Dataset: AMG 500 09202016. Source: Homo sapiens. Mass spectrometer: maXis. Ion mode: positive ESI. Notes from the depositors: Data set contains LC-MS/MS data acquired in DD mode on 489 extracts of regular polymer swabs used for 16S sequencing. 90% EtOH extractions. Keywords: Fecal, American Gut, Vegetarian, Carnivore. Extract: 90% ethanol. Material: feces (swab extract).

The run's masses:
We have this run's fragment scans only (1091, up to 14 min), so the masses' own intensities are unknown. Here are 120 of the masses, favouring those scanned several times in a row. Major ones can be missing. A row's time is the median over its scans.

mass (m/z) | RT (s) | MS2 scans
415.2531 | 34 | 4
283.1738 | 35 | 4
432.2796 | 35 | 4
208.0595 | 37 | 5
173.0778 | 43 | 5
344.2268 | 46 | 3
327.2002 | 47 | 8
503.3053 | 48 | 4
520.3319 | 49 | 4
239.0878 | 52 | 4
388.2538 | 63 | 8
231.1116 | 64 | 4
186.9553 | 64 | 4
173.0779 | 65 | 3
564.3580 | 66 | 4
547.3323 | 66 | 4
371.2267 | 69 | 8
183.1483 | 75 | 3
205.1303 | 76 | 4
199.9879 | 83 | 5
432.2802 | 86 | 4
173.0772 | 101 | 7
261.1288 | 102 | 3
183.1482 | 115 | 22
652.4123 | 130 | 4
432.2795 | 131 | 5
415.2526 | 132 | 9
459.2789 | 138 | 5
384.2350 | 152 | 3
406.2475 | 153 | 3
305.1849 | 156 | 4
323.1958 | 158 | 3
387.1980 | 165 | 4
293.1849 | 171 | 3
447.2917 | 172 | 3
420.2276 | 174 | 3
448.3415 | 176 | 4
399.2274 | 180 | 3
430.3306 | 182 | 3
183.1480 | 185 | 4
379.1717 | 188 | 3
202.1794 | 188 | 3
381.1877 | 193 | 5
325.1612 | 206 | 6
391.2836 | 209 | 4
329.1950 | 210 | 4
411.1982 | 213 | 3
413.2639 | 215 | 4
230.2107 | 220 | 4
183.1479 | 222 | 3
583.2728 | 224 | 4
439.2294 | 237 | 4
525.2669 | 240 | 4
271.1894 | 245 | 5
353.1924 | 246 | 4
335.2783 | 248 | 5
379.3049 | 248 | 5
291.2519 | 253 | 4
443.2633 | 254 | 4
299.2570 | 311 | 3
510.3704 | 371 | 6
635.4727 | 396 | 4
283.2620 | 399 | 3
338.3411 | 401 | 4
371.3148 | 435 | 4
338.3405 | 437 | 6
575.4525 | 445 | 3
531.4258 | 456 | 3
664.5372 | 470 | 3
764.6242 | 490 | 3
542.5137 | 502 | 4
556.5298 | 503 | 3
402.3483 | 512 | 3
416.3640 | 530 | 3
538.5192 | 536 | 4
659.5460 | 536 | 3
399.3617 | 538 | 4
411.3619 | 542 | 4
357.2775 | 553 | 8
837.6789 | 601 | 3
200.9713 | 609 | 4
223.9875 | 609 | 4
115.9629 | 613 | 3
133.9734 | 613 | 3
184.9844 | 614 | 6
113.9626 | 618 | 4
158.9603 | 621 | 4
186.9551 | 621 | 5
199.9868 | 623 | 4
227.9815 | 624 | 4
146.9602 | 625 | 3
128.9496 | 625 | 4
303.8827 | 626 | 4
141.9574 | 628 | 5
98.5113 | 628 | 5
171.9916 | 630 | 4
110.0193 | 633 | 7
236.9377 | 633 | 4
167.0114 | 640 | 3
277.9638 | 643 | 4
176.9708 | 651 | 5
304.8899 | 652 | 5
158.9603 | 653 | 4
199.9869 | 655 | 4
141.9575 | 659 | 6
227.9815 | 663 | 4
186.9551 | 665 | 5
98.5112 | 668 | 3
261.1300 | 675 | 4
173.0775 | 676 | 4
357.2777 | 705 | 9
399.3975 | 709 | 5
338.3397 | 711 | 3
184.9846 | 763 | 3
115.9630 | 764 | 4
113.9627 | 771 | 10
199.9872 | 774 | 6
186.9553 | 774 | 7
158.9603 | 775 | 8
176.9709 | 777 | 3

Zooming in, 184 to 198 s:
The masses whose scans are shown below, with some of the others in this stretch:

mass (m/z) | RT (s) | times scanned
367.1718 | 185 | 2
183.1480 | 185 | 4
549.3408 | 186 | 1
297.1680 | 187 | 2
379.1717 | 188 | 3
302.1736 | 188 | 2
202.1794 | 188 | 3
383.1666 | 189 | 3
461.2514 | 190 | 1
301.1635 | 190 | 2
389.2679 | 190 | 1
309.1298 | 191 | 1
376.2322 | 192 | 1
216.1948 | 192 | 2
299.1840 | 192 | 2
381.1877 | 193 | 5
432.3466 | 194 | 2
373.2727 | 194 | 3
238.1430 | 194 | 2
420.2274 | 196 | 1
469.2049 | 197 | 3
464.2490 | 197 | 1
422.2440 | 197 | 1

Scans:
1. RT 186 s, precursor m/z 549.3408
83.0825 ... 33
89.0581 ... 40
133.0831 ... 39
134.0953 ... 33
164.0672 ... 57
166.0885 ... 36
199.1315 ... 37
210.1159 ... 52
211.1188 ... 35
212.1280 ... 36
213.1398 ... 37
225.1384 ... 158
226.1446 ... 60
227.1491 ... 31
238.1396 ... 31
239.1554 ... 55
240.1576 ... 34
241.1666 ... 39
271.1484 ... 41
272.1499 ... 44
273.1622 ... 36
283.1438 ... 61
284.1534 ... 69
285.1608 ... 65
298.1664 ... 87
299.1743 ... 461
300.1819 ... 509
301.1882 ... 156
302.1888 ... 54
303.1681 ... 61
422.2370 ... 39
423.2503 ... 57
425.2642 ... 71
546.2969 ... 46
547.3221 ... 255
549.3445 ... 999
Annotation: Fragments with one fitting formula: 134.0953 C9H12N+, 89.0581 C4H9O2+. No formula scored well. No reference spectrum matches.

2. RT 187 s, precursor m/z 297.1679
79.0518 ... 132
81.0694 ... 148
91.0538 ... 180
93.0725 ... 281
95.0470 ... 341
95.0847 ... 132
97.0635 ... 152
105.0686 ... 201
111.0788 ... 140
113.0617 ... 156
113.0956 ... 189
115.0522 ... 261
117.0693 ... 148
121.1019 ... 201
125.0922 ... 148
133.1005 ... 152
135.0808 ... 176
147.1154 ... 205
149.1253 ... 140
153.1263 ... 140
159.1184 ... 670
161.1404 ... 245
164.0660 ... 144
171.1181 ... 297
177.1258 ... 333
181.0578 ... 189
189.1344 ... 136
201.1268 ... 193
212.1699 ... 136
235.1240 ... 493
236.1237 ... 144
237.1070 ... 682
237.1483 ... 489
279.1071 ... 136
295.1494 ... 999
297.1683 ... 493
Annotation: Tentative composition C16H25O5+. A better scan would help confirm this.

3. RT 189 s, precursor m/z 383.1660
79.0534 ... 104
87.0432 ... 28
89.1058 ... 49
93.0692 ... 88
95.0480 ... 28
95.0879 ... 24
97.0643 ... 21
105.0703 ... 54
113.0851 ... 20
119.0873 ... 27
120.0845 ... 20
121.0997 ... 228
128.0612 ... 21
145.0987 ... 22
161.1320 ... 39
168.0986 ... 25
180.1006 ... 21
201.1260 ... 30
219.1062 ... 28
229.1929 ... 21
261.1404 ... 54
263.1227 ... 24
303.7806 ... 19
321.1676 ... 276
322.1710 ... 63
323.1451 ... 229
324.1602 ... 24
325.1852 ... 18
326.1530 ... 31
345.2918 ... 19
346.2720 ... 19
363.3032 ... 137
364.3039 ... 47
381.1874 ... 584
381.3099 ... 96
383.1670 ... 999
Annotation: Ion C17H28NaO8+, likely [M+Na]+ of C17H28O8; structure open.

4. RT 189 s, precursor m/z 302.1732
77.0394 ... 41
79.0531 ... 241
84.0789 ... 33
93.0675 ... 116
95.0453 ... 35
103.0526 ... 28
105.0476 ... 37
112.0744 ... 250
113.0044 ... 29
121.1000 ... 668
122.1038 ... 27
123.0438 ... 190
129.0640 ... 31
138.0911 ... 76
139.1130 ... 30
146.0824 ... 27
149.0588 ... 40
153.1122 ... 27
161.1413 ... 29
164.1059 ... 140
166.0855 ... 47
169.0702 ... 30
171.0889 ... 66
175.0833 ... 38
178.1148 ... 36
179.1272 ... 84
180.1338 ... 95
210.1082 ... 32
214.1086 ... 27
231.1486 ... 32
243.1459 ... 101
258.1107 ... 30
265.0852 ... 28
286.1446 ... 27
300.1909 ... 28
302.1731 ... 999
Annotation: Ion C18H24NO3+, likely [M+H]+ of C18H23NO3; structure open. A better scan would help confirm this.
Annotated peaks:
  302.1731: precursor
  258.1107: C15H16NO3+ loss of C3H8
  166.0855: C9H12NO2+
  164.1059: C10H14NO+
  149.0588: C9H9O2+
  138.0911: C8H12NO+
  123.0438: C7H7O2+
  121.1000: C9H13+
  112.0744: C6H10NO+
  103.0526: C8H7+
  79.0531: C6H7+

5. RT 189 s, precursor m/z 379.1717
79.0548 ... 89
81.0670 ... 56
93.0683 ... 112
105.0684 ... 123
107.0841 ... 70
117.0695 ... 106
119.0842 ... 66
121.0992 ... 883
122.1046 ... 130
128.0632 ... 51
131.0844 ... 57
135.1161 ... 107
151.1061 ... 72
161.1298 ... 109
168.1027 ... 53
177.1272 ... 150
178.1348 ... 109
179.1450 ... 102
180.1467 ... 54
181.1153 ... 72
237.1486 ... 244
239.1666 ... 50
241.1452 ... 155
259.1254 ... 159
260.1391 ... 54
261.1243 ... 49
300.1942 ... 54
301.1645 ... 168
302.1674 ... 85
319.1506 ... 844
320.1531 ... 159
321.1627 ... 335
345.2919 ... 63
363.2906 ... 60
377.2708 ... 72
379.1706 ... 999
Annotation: Ion C18H28NaO7+, likely [M+Na]+ of C18H28O7; structure open. Likely class: Carboxylic acids and derivatives.
Annotated peaks:
  379.1706: precursor
  321.1627: C16H26NaO5+ loss of C2H2O2
  178.1348: C12H18O+•
  177.1272: C12H17O+
  135.1161: C10H15+
  131.0844: C10H11+
  121.0992: C9H13+
  119.0842: C9H11+
  117.0695: C9H9+
  107.0841: C8H11+
  105.0684: C8H9+
  93.0683: C7H9+

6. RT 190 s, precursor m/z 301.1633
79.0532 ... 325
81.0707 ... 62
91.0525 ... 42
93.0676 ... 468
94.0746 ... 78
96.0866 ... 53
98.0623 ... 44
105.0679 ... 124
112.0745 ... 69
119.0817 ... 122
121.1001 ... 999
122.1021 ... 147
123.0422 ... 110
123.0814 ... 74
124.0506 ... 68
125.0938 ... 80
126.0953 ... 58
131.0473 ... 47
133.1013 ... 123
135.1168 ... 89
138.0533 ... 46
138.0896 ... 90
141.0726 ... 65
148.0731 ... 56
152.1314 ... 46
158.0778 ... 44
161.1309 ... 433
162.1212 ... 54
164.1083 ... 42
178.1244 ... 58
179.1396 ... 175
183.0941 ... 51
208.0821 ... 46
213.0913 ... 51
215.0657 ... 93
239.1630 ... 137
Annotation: Ion C15H25O6+, likely [M+H]+ of C15H24O6; structure open. A better scan would help confirm this.
Annotated peaks:
  239.1630: C14H23O3+ loss of CH2O3
  161.1309: C12H17+
  135.1168: C10H15+
  131.0473: C9H7O+
  123.0422: C7H7O2+
  121.1001: C9H13+
  91.0525: C7H7+
  79.0532: C6H7+

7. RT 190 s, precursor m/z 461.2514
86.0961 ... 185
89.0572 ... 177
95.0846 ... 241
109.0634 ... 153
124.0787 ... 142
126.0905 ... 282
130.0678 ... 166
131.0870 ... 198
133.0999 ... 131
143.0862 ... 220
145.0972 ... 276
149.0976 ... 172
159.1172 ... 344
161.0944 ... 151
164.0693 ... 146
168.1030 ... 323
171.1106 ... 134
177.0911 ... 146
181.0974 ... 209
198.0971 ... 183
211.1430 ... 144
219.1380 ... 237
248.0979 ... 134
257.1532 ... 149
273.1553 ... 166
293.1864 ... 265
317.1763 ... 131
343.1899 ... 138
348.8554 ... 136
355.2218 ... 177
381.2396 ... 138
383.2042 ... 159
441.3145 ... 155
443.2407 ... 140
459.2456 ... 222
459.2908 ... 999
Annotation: Fragments with one fitting formula: 133.0999 C10H13+, 95.0846 C7H11+, 86.0961 C5H12N+. Often a marker: 86.0961 (leucine or isoleucine immonium); isomers are possible. No formula scored well. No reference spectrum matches.

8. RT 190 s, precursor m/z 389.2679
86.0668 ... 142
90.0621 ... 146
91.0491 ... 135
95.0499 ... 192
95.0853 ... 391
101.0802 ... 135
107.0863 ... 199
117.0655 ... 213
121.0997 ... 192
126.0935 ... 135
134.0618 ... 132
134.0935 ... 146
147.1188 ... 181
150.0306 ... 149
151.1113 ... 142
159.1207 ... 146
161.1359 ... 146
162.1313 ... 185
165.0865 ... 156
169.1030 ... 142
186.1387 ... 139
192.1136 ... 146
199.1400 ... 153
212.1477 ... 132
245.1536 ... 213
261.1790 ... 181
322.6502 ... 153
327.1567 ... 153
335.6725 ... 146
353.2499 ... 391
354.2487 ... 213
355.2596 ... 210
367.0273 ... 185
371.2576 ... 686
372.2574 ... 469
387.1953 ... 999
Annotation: Tentative composition C24H37O4+. Some main peaks are unassigned, so the spectrum may be mixed.

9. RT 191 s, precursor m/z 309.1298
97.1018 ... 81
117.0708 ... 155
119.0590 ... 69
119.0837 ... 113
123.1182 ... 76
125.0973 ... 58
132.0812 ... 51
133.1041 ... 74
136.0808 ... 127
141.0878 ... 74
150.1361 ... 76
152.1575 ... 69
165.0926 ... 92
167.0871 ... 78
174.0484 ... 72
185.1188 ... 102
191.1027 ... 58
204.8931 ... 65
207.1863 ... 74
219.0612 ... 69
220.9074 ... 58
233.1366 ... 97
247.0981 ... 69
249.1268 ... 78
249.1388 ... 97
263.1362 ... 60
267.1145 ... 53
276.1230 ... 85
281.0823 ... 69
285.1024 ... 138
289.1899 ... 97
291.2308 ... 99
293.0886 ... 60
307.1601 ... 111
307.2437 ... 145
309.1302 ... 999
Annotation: Tentative composition C14H22NaO6+. A better scan would help confirm this.

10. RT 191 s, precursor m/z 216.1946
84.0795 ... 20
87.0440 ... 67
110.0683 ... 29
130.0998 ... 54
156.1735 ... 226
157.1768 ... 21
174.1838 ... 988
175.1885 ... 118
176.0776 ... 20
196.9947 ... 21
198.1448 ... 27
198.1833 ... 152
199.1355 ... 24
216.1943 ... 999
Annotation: Ion C12H26NO2+, likely [M+H]+ of C12H25NO2; structure open. Likely class: Carboxylic acids and derivatives.
Possible structures for C12H25NO2 [M+H]+ (probability):
  CCCCCCCCN(CCO)C(C)=O (in silico), p=20%
  something else, p=80%
Annotated peaks:
  216.1943: precursor
  198.1833: C12H24NO+ loss of H2O
  174.1838: C10H24NO+ loss of C2H2O
  156.1735: C10H22N+ loss of C2H4O2
  87.0440: C4H7O2+

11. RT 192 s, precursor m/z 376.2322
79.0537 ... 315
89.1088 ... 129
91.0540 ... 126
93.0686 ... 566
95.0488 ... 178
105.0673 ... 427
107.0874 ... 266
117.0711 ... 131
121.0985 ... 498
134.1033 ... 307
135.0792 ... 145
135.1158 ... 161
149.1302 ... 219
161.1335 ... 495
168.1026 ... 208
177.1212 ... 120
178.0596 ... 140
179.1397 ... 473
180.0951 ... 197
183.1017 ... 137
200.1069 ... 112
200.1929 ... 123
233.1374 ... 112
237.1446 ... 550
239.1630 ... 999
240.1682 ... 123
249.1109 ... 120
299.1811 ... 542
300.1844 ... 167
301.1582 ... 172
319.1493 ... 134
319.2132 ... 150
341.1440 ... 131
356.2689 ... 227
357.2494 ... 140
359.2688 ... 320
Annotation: The ion is C18H34NO7+. A better scan would help confirm this. Some main peaks are unassigned, so the spectrum may be mixed.

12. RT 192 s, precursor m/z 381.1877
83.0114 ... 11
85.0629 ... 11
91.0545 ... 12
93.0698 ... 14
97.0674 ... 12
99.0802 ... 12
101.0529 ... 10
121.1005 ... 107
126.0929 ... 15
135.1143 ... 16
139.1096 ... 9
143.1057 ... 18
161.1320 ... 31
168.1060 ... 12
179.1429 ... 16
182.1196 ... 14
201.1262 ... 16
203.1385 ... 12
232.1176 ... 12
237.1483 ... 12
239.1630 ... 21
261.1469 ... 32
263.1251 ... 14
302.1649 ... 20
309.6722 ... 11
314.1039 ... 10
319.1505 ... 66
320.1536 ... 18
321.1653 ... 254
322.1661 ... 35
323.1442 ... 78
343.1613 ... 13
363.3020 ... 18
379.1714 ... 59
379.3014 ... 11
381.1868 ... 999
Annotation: Ion C18H30NaO7+, likely [M+Na]+ of C18H30O7; structure open.
Possible structures for C18H30O7 [M+Na]+ (probability):
  2-[6-(2,4-diacetyloxybutyl)-3-methyloxan-2-yl]ethyl acetate, CC(=O)OCCC(CC1CCC(C)C(CCOC(C)=O)O1)OC(C)=O, p=15%
  something else, p=85%
Annotated peaks:
  381.1868: precursor
  323.1442: C15H24NaO6+ loss of C3H6O
  321.1653: C16H26NaO5+ loss of C2H4O2
  261.1469: C16H21O3+
  239.1630: C14H23O3+
  237.1483: C14H21O3+
  203.1385: C12H20NaO+
  201.1262: C14H17O+
  161.1320: C12H17+
  143.1057: C8H15O2+
  121.1005: C9H13+
  99.0802: C6H11O+
  93.0698: C7H9+
  91.0545: C7H7+
  83.0114: C4H3O2+

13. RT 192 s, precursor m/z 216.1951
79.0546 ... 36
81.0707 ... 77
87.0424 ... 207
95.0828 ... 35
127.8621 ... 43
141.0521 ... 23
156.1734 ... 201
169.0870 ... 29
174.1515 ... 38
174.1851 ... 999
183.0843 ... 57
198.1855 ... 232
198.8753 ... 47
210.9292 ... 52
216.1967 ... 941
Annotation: Precursor loses C2H4O2 to 156.1734. Ranked ion formulas (unconfirmed): C12H26NO2+ 0.91. Top candidate: [M+H]+ of C12H25NO2. Assuming C12H26NO2+: peaks explained: 174.1851 C10H24NO+, 156.1734 C10H22N+, 87.0424 C4H7O2+. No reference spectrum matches.

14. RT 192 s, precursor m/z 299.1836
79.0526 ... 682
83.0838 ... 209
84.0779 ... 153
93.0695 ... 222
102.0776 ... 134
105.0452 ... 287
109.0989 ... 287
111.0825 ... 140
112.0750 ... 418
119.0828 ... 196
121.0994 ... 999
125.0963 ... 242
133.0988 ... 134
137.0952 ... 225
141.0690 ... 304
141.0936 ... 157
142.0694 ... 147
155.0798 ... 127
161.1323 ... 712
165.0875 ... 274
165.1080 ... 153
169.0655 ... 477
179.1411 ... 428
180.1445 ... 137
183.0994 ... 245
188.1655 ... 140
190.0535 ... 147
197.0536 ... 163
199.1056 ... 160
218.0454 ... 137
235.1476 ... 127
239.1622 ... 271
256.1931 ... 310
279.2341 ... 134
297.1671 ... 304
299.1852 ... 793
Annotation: Fragments with one fitting formula: 161.1323 C12H17+, 141.0690 C11H9+, 93.0695 C7H9+. No formula scored well. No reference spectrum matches.

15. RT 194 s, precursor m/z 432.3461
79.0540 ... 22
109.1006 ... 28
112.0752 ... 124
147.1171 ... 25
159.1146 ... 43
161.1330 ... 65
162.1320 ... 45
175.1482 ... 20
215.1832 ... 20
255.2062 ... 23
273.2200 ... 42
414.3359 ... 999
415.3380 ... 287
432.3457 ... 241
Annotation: Tentatively CC1CNC2C(C)C3C(CC4C5CCC6CC(O)CCC6(C)C5CCC43C)OC2(O)C1 or a related isomer (C27H45NO3, [M+H]+). Likely class: Steroids and steroid derivatives.
Possible structures for C27H45NO3 [M+H]+ (probability):
  CC1CNC2C(C)C3C(CC4C5CCC6CC(O)CCC6(C)C5CCC43C)OC2(O)C1, p=35%
  CC1CNC2(CC1O)OC1CC3C4CCC5CC(O)CCC5(C)C4CCC3(C)C1C2C, p=6%
  Peimine, CC1CCC2N(C1)CC1C3CC4C(CC(O)C5CC(O)CCC54C)C3CCC1C2(C)O, p=3%
  something else, p=56%
Annotated peaks:
  432.3457: precursor
  414.3359: C27H44NO2+ loss of H2O
  273.2200: C19H29O+
  159.1146: C12H15+
  112.0752: C6H10NO+

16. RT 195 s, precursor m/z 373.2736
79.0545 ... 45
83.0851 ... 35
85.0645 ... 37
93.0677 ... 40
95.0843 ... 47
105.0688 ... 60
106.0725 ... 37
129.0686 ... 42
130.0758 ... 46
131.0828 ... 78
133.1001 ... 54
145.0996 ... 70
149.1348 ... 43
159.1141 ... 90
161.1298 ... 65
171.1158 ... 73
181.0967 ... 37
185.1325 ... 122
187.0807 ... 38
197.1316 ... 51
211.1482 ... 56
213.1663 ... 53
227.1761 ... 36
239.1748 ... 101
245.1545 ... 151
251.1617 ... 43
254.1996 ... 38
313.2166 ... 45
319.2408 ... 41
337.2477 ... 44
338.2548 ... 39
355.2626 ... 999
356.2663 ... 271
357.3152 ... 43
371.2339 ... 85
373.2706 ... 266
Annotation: [M+H-2H2O]+ of C24H40O5: cholic acid, CC(CCC(=O)O)C1CCC2C3C(O)CC4CC(O)CCC4(C)C3CC(O)C12C, or an isomer much like it. Likely class: Steroids and steroid derivatives.
Possible structures for C24H40O5 [M+H-2H2O]+ (probability):
  cholic acid, CC(CCC(=O)O)C1CCC2C3C(O)CC4CC(O)CCC4(C)C3CC(O)C12C, p=17%
  CC(CCC(=O)O)C1CC2C3C(O)CC4CC(O)CCC4(C)C3CC(O)C2(C)C1, p=5%
  6a,12a-Dihydroxylithocholic acid, CC(CCC(=O)O)C1CCC2C3CC(O)C4CC(O)CCC4(C)C3CC(O)C12C, p=4%
  Cygnocholic acid, CC(CCC(=O)O)C1CC(O)C2C3C(O)CC4CC(O)CCC4(C)C3CCC12C, p=4%
  something else, p=70%
Annotated peaks:
  373.2706: precursor
  355.2626: C24H35O2+ loss of H2O
  319.2408: C24H31+ loss of 3 H2O
  251.1617: C15H23O3+
  197.1316: C15H17+
  171.1158: C13H15+
  145.0996: C11H13+
  133.1001: C10H13+
  129.0686: C10H9+
  105.0688: C8H9+
  95.0843: C7H11+
  79.0545: C6H7+

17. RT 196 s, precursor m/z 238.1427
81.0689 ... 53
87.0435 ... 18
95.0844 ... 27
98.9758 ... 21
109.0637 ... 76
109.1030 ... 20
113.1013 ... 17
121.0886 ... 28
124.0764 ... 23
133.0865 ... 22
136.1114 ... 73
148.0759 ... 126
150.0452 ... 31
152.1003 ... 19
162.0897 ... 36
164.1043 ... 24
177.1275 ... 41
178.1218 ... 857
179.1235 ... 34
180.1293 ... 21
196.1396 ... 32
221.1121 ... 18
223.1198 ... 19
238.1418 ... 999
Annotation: Ion C13H20NO3+, likely [M+H]+ of C13H19NO3; structure open.
Annotated peaks:
  238.1418: precursor
  178.1218: C11H16NO+ loss of C2H4O2
  162.0897: C10H12NO+ loss of C3H8O2
  136.1114: C9H14N+
  109.0637: C7H9O+
  81.0689: C6H9+

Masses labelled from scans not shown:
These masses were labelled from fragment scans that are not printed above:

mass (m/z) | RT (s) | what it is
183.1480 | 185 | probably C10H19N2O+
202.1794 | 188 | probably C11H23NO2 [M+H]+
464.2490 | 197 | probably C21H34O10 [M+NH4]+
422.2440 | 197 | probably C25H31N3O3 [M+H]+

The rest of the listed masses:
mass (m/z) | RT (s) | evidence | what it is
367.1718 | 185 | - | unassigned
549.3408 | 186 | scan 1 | unassigned
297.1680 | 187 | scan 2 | tentatively C16H25O5+
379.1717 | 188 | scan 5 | probably C18H28O7 [M+Na]+
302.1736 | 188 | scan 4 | probably C18H23NO3 [M+H]+
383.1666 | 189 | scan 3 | probably C17H28O8 [M+Na]+
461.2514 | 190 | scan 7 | unassigned
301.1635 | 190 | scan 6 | probably C15H24O6 [M+H]+
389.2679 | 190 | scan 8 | tentatively C24H37O4+ (the spectrum may be mixed)
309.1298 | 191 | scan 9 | tentatively C14H22NaO6+
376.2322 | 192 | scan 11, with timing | probably [M+NH4]+ of the molecule that gives 381.1877 (C18H30O7)
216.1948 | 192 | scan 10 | probably C12H25NO2 [M+H]+
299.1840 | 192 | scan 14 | unassigned
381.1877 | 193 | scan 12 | probably C18H30O7 [M+Na]+
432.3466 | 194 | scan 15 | tentatively CC1CNC2C(C)C3C(CC4C5CCC6CC(O)CCC6(C)C5CCC43C)OC2(O)C1 or an isomer, C27H45NO3 [M+H]+
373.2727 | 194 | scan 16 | cholic acid or an isomer, C24H40O5 [M+H-2H2O]+
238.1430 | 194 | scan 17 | probably C13H19NO3 [M+H]+
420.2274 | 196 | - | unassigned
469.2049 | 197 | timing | probably [M+Na]+ of the molecule that gives 464.2490 (C21H34O10)

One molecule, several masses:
- At 193 s, 2 masses probably come from one molecule, C18H30O7: 381.1877 [M+Na]+ and 376.2322 [M+NH4]+.
- At 197 s, 2 masses probably come from one molecule, C21H34O10: 464.2490 [M+NH4]+ and 469.2049 [M+Na]+.